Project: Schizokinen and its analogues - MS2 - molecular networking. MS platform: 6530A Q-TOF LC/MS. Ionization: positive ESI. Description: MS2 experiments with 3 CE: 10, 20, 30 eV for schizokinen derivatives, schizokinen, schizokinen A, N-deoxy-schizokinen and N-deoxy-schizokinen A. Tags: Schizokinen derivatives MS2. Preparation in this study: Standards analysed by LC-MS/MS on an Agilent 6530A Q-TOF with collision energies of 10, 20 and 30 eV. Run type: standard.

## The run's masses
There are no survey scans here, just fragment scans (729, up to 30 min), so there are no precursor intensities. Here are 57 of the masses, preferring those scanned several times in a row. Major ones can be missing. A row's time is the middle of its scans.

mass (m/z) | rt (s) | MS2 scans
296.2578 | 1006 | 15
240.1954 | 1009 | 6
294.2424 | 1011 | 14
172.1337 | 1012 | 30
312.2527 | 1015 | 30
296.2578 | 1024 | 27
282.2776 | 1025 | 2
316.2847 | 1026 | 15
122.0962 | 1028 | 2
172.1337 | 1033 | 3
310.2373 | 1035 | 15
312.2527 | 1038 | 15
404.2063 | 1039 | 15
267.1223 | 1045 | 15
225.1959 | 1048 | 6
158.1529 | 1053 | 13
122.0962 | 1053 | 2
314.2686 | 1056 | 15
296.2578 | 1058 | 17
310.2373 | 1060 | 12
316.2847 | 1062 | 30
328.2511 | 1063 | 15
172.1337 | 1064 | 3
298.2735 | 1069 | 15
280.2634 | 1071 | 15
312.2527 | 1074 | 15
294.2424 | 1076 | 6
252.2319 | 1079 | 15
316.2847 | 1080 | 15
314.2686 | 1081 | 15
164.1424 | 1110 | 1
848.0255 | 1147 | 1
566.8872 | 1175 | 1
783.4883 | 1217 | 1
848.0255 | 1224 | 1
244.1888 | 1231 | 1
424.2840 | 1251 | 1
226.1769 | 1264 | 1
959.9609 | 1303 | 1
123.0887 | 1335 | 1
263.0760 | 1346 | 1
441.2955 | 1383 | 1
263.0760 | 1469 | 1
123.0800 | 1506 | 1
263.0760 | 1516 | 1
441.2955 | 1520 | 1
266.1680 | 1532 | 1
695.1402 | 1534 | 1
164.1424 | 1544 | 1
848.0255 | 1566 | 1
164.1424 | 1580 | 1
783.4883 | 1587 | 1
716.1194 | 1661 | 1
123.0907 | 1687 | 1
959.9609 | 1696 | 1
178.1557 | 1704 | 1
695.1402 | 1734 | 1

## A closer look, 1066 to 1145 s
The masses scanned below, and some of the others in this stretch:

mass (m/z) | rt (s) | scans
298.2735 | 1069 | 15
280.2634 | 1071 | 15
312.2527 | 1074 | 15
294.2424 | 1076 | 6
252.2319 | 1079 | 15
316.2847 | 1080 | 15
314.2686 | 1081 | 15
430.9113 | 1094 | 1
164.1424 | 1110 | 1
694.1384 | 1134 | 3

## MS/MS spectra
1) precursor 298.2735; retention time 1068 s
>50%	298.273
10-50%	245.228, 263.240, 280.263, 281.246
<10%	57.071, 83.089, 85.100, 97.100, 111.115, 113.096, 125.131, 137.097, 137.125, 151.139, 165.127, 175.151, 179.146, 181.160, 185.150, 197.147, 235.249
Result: Ion formula C18H36NO2+; adduct and structure open.
Fragment ions:
- 97.100 = C7H13+
- 113.096 = C7H13O+
- 280.263 = C18H34NO+ (H2O lost)
- 281.246 = C18H33O2+ (NH3 lost)
- 298.273 = C18H36NO2+ precursor

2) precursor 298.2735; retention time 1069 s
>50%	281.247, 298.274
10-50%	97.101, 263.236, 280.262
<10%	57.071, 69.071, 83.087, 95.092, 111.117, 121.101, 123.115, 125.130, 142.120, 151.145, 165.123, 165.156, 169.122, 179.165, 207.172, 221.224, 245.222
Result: Ion formula C18H36NO2+; adduct and structure open.
Fragment ions:
- 97.101 = C7H13+
- 111.117 = C8H15+
- 121.101 = C9H13+
- 169.122 = C10H17O2+
- 263.236 = C18H31O+ (H2O + NH3 lost)
- 280.262 = C18H34NO+ (H2O lost)
- 281.247 = C18H33O2+ (NH3 lost)
- 298.274 = C18H36NO2+ precursor

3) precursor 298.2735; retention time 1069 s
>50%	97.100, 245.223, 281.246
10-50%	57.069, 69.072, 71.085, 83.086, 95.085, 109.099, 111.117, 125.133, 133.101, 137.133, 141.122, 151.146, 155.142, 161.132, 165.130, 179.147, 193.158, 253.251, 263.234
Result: Ion formula C18H36NO2+; adduct and structure open. Likely class: Fatty Acyls.
Fragment ions:
- 57.069 = C4H9+
- 71.085 = C5H11+
- 83.086 = C6H11+
- 95.085 = C7H11+
- 97.100 = C7H13+
- 111.117 = C8H15+
- 125.133 = C9H17+
- 133.101 = C10H13+
- 155.142 = C10H19O+
- 161.132 = C12H17+
- 253.251 = C17H33O+ (CH3NO lost)
- 281.246 = C18H33O2+ (NH3 lost)
Possible structures for C18H35NO2 [M+H]+ (probability):
- CCCCCCCCCC(=O)CCCCCCCC(N)=O (in silico): 0.13
- 10-oxooctadecanamide, CCCCCCCCC(=O)CCCCCCCCC(N)=O: 0.03
- none of these: 0.84

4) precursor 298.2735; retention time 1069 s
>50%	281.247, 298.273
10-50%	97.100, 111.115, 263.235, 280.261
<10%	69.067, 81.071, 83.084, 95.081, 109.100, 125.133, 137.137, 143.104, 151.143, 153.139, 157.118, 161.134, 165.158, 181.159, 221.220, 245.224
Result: Ion formula C18H36NO2+; adduct and structure open.
Fragment ions:
- 97.100 = C7H13+
- 109.100 = C8H13+
- 181.159 = C12H21O+
- 245.224 = C18H29+ (2 H2O + NH3 lost)
- 263.235 = C18H31O+ (H2O + NH3 lost)
- 280.261 = C18H34NO+ (H2O lost)
- 281.247 = C18H33O2+ (NH3 lost)
- 298.273 = C18H36NO2+ precursor

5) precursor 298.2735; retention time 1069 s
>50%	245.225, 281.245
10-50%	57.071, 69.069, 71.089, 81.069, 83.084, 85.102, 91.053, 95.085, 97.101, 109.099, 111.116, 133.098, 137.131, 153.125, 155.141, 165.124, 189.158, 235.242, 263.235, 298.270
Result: Ion formula C18H36NO2+; adduct and structure open.
Fragment ions:
- 69.069 = C5H9+
- 81.069 = C6H9+
- 85.102 = C6H13+
- 91.053 = C7H7+
- 95.085 = C7H11+
- 97.101 = C7H13+
- 111.116 = C8H15+
- 137.131 = C10H17+
- 155.141 = C10H19O+
- 245.225 = C18H29+ (2 H2O + NH3 lost)
- 263.235 = C18H31O+ (H2O + NH3 lost)
- 281.245 = C18H33O2+ (NH3 lost)
- 298.270 = C18H36NO2+ precursor

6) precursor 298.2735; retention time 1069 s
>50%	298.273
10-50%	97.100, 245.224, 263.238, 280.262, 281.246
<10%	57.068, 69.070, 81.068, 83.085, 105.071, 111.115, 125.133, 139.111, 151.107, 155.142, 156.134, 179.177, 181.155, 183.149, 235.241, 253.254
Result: Ion formula C18H36NO2+; adduct and structure open.
Fragment ions:
- 69.070 = C5H9+
- 83.085 = C6H11+
- 97.100 = C7H13+
- 125.133 = C9H17+
- 139.111 = C9H15O+
- 155.142 = C10H19O+
- 235.241 = C17H31+ (CH5NO2 lost)
- 245.224 = C18H29+ (2 H2O + NH3 lost)
- 280.262 = C18H34NO+ (H2O lost)
- 281.246 = C18H33O2+ (NH3 lost)
- 298.273 = C18H36NO2+ precursor

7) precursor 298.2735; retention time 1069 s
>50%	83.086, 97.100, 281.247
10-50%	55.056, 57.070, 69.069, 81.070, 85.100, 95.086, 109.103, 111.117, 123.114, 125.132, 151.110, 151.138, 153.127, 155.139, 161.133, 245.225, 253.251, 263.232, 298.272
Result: Ion formula C18H36NO2+; adduct and structure open.
Fragment ions:
- 57.070 = C4H9+
- 69.069 = C5H9+
- 81.070 = C6H9+
- 85.100 = C6H13+
- 95.086 = C7H11+
- 97.100 = C7H13+
- 111.117 = C8H15+
- 125.132 = C9H17+
- 151.110 = C10H15O+
- 153.127 = C10H17O+
- 245.225 = C18H29+ (2 H2O + NH3 lost)
- 253.251 = C17H33O+ (CH3NO lost)
- 281.247 = C18H33O2+ (NH3 lost)
- 298.272 = C18H36NO2+ precursor

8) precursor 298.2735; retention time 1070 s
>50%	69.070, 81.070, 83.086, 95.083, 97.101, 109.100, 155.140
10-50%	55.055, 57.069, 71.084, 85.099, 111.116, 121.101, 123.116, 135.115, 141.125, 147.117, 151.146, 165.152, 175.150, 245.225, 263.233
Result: Ion formula C18H36NO2+; adduct and structure open.
Fragment ions:
- 55.055 = C4H7+
- 57.069 = C4H9+
- 69.070 = C5H9+
- 81.070 = C6H9+
- 83.086 = C6H11+
- 97.101 = C7H13+
- 109.100 = C8H13+
- 111.116 = C8H15+
- 121.101 = C9H13+
- 123.116 = C9H15+
- 245.225 = C18H29+ (2 H2O + NH3 lost)

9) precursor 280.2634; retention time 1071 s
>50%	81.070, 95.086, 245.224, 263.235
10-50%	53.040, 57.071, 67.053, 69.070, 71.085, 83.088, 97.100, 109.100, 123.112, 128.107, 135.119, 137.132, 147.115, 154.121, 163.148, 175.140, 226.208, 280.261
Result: Ion formula C18H34NO+; adduct and structure open.
Fragment ions:
- 67.053 = C5H7+
- 69.070 = C5H9+
- 71.085 = C5H11+
- 81.070 = C6H9+
- 95.086 = C7H11+
- 97.100 = C7H13+
- 109.100 = C8H13+
- 137.132 = C10H17+
- 147.115 = C11H15+
- 163.148 = C12H19+
- 245.224 = C18H29+ (H2O + NH3 lost)
- 263.235 = C18H31O+ (NH3 lost)
- 280.261 = C18H34NO+ precursor

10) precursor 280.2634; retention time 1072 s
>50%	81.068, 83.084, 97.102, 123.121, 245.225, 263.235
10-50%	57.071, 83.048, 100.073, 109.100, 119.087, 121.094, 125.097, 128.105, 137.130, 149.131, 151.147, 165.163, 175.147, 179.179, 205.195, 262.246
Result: Tentatively the lipid FA 18:2 amide (C18H33NO, [M+H]+).

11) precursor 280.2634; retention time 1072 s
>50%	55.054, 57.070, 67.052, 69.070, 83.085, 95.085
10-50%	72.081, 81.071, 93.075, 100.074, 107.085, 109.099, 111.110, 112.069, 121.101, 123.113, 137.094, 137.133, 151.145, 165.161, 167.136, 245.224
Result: Ion formula C18H34NO+; adduct and structure open.
Fragment ions:
- 55.054 = C4H7+
- 57.070 = C4H9+
- 69.070 = C5H9+
- 72.081 = C4H10N+
- 83.085 = C6H11+
- 95.085 = C7H11+
- 107.085 = C8H11+
- 121.101 = C9H13+
- 137.133 = C10H17+
- 245.224 = C18H29+ (H2O + NH3 lost)

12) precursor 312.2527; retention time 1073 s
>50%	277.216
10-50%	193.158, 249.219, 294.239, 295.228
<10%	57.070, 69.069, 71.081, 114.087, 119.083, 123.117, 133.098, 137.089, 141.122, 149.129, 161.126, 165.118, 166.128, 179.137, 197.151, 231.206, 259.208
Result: Ion formula C18H34NO3+; adduct and structure open.
Fragment ions:
- 123.117 = C9H15+
- 193.158 = C13H21O+
- 249.219 = C17H29O+ (CH5NO2 lost)
- 277.216 = C18H29O2+ (H2O + NH3 lost)

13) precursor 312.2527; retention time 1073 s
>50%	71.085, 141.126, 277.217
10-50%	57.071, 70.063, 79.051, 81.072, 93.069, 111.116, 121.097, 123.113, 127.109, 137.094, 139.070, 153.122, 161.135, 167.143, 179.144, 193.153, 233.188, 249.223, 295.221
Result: Ion formula C18H34NO3+; adduct and structure open.

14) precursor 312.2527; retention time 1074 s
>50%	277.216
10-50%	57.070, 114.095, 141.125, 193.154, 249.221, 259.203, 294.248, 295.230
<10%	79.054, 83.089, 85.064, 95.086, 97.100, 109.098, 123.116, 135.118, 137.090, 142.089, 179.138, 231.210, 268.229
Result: Ion formula C18H34NO3+; adduct and structure open.
Fragment ions:
- 57.070 = C4H9+
- 79.054 = C6H7+
- 85.064 = C5H9O+
- 95.086 = C7H11+
- 97.100 = C7H13+
- 123.116 = C9H15+
- 231.210 = C17H27+
- 249.221 = C17H29O+ (CH5NO2 lost)
- 277.216 = C18H29O2+ (H2O + NH3 lost)

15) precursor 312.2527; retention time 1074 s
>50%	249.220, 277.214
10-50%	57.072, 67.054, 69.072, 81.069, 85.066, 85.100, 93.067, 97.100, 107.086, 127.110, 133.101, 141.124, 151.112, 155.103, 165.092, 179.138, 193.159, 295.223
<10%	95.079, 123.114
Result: Ion formula C18H34NO3+; adduct and structure open.
Fragment ions:
- 67.054 = C5H7+
- 81.069 = C6H9+
- 85.100 = C6H13+
- 97.100 = C7H13+
- 133.101 = C10H13+
- 151.112 = C10H15O+
- 249.220 = C17H29O+ (CH5NO2 lost)
- 277.214 = C18H29O2+ (H2O + NH3 lost)

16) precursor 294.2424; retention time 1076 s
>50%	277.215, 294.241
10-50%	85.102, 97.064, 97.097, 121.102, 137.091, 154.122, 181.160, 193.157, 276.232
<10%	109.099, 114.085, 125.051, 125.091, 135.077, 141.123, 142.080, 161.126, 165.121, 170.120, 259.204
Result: Ion formula C18H32NO2+; adduct and structure open.
Fragment ions:
- 85.102 = C6H13+
- 97.064 = C6H9O+
- 154.122 = C9H16NO+
- 193.157 = C13H21O+
- 259.204 = C18H27O+ (H2O + NH3 lost)
- 276.232 = C18H30NO+ (H2O lost)
- 277.215 = C18H29O2+ (NH3 lost)
- 294.241 = C18H32NO2+ precursor

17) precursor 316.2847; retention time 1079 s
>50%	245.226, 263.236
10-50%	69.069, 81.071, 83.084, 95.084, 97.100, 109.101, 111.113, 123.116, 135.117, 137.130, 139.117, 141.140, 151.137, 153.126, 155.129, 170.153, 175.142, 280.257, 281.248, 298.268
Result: Ion formula C18H38NO3+; adduct and structure open.
Fragment ions:
- 69.069 = C5H9+
- 95.084 = C7H11+
- 109.101 = C8H13+
- 123.116 = C9H15+
- 135.117 = C10H15+
- 153.126 = C10H17O+
- 170.153 = C10H20NO+
- 245.226 = C18H29+
- 263.236 = C18H31O+ (2 H2O + NH3 lost)

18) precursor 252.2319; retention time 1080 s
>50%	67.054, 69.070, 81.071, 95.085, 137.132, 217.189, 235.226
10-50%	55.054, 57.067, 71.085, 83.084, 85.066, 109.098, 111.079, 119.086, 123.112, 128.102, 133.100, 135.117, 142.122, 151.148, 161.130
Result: Ion formula C16H30NO+; adduct and structure open. This scan alone may not settle the call.

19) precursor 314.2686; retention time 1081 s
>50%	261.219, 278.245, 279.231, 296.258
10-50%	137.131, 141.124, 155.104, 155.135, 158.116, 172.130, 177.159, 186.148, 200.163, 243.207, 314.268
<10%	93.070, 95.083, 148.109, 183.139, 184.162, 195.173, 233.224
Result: Ion formula C18H36NO3+; adduct and structure open.
Fragment ions:
- 93.070 = C7H9+
- 158.116 = C8H16NO2+
- 186.148 = C10H20NO2+
- 195.173 = C13H23O+
- 200.163 = C11H22NO2+
- 233.224 = C17H29+
- 261.219 = C18H29O+ (2 H2O + NH3 lost)
- 279.231 = C18H31O2+ (H2O + NH3 lost)
- 296.258 = C18H34NO2+ (H2O lost)
- 314.268 = C18H36NO3+ precursor

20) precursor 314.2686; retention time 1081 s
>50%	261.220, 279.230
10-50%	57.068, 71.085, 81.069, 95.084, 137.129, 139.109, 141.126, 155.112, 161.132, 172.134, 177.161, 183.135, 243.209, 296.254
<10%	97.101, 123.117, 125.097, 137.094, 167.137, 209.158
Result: Ion formula C18H36NO3+; adduct and structure open.
Fragment ions:
- 71.085 = C5H11+
- 81.069 = C6H9+
- 97.101 = C7H13+
- 141.126 = C9H17O+
- 161.132 = C12H17+
- 243.209 = C18H27+
- 261.220 = C18H29O+ (2 H2O + NH3 lost)
- 279.230 = C18H31O2+ (H2O + NH3 lost)

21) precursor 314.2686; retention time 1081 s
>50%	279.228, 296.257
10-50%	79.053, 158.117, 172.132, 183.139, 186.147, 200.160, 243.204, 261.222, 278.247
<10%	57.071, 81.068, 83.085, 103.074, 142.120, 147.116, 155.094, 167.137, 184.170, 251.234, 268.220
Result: Ion formula C18H36NO3+; adduct and structure open.
Fragment ions:
- 79.053 = C6H7+
- 83.085 = C6H11+
- 147.116 = C11H15+
- 158.117 = C8H16NO2+
- 172.132 = C9H18NO2+
- 186.147 = C10H20NO2+
- 278.247 = C18H32NO+ (2 H2O lost)
- 296.257 = C18H34NO2+ (H2O lost)

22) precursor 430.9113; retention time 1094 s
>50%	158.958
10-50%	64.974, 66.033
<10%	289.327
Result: Likely salt cluster ion.

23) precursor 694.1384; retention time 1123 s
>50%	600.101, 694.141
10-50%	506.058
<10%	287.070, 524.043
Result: Tentative composition C36H31N3O6P3+. This scan alone may not settle the call.
Fragment ions:
- 600.101 = C35H25NO3P3+ (CH6N2O3 lost)
- 694.141 = C36H31N3O6P3+ precursor
Possible structures for C36H30N3O6P3 [M+H]+ (probability):
- c1ccc(OP2(Oc3ccccc3)=NP(Oc3ccccc3)(Oc3ccccc3)=NP(Oc3ccccc3)(Oc3ccccc3)=N2)cc1: 0.33
- none of these: 0.67

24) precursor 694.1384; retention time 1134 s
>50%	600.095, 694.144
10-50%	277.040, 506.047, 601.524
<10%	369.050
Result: Candidate ion formulas, none certain: C33H28NO16+, score 0.63. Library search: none.

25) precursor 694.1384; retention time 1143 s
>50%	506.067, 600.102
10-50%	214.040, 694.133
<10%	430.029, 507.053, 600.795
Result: Tentative composition C36H31N3O6P3+. This scan alone may not settle the call.
Fragment ions:
- 600.102 = C35H25NO3P3+ (CH6N2O3 lost)
- 694.133 = C36H31N3O6P3+ precursor
Possible structures for C36H30N3O6P3 [M+H]+ (probability):
- c1ccc(OP2(Oc3ccccc3)=NP(Oc3ccccc3)(Oc3ccccc3)=NP(Oc3ccccc3)(Oc3ccccc3)=N2)cc1: 0.33
- none of these: 0.67

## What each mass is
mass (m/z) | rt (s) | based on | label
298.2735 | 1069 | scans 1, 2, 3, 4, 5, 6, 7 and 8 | C18H36NO2+
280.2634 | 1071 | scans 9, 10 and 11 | tentatively FA 18:2 amide, C18H33NO [M+H]+
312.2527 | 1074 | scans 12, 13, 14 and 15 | C18H34NO3+
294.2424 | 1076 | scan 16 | C18H32NO2+
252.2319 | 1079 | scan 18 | probably C16H30NO+
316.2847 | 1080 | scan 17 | C18H38NO3+
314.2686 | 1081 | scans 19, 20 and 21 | C18H36NO3+
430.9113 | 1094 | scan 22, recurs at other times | probably a salt cluster ion (perhaps background, or a peak's tail)
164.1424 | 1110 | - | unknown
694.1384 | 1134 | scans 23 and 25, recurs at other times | tentatively C36H31N3O6P3+ (perhaps background, or a peak's tail)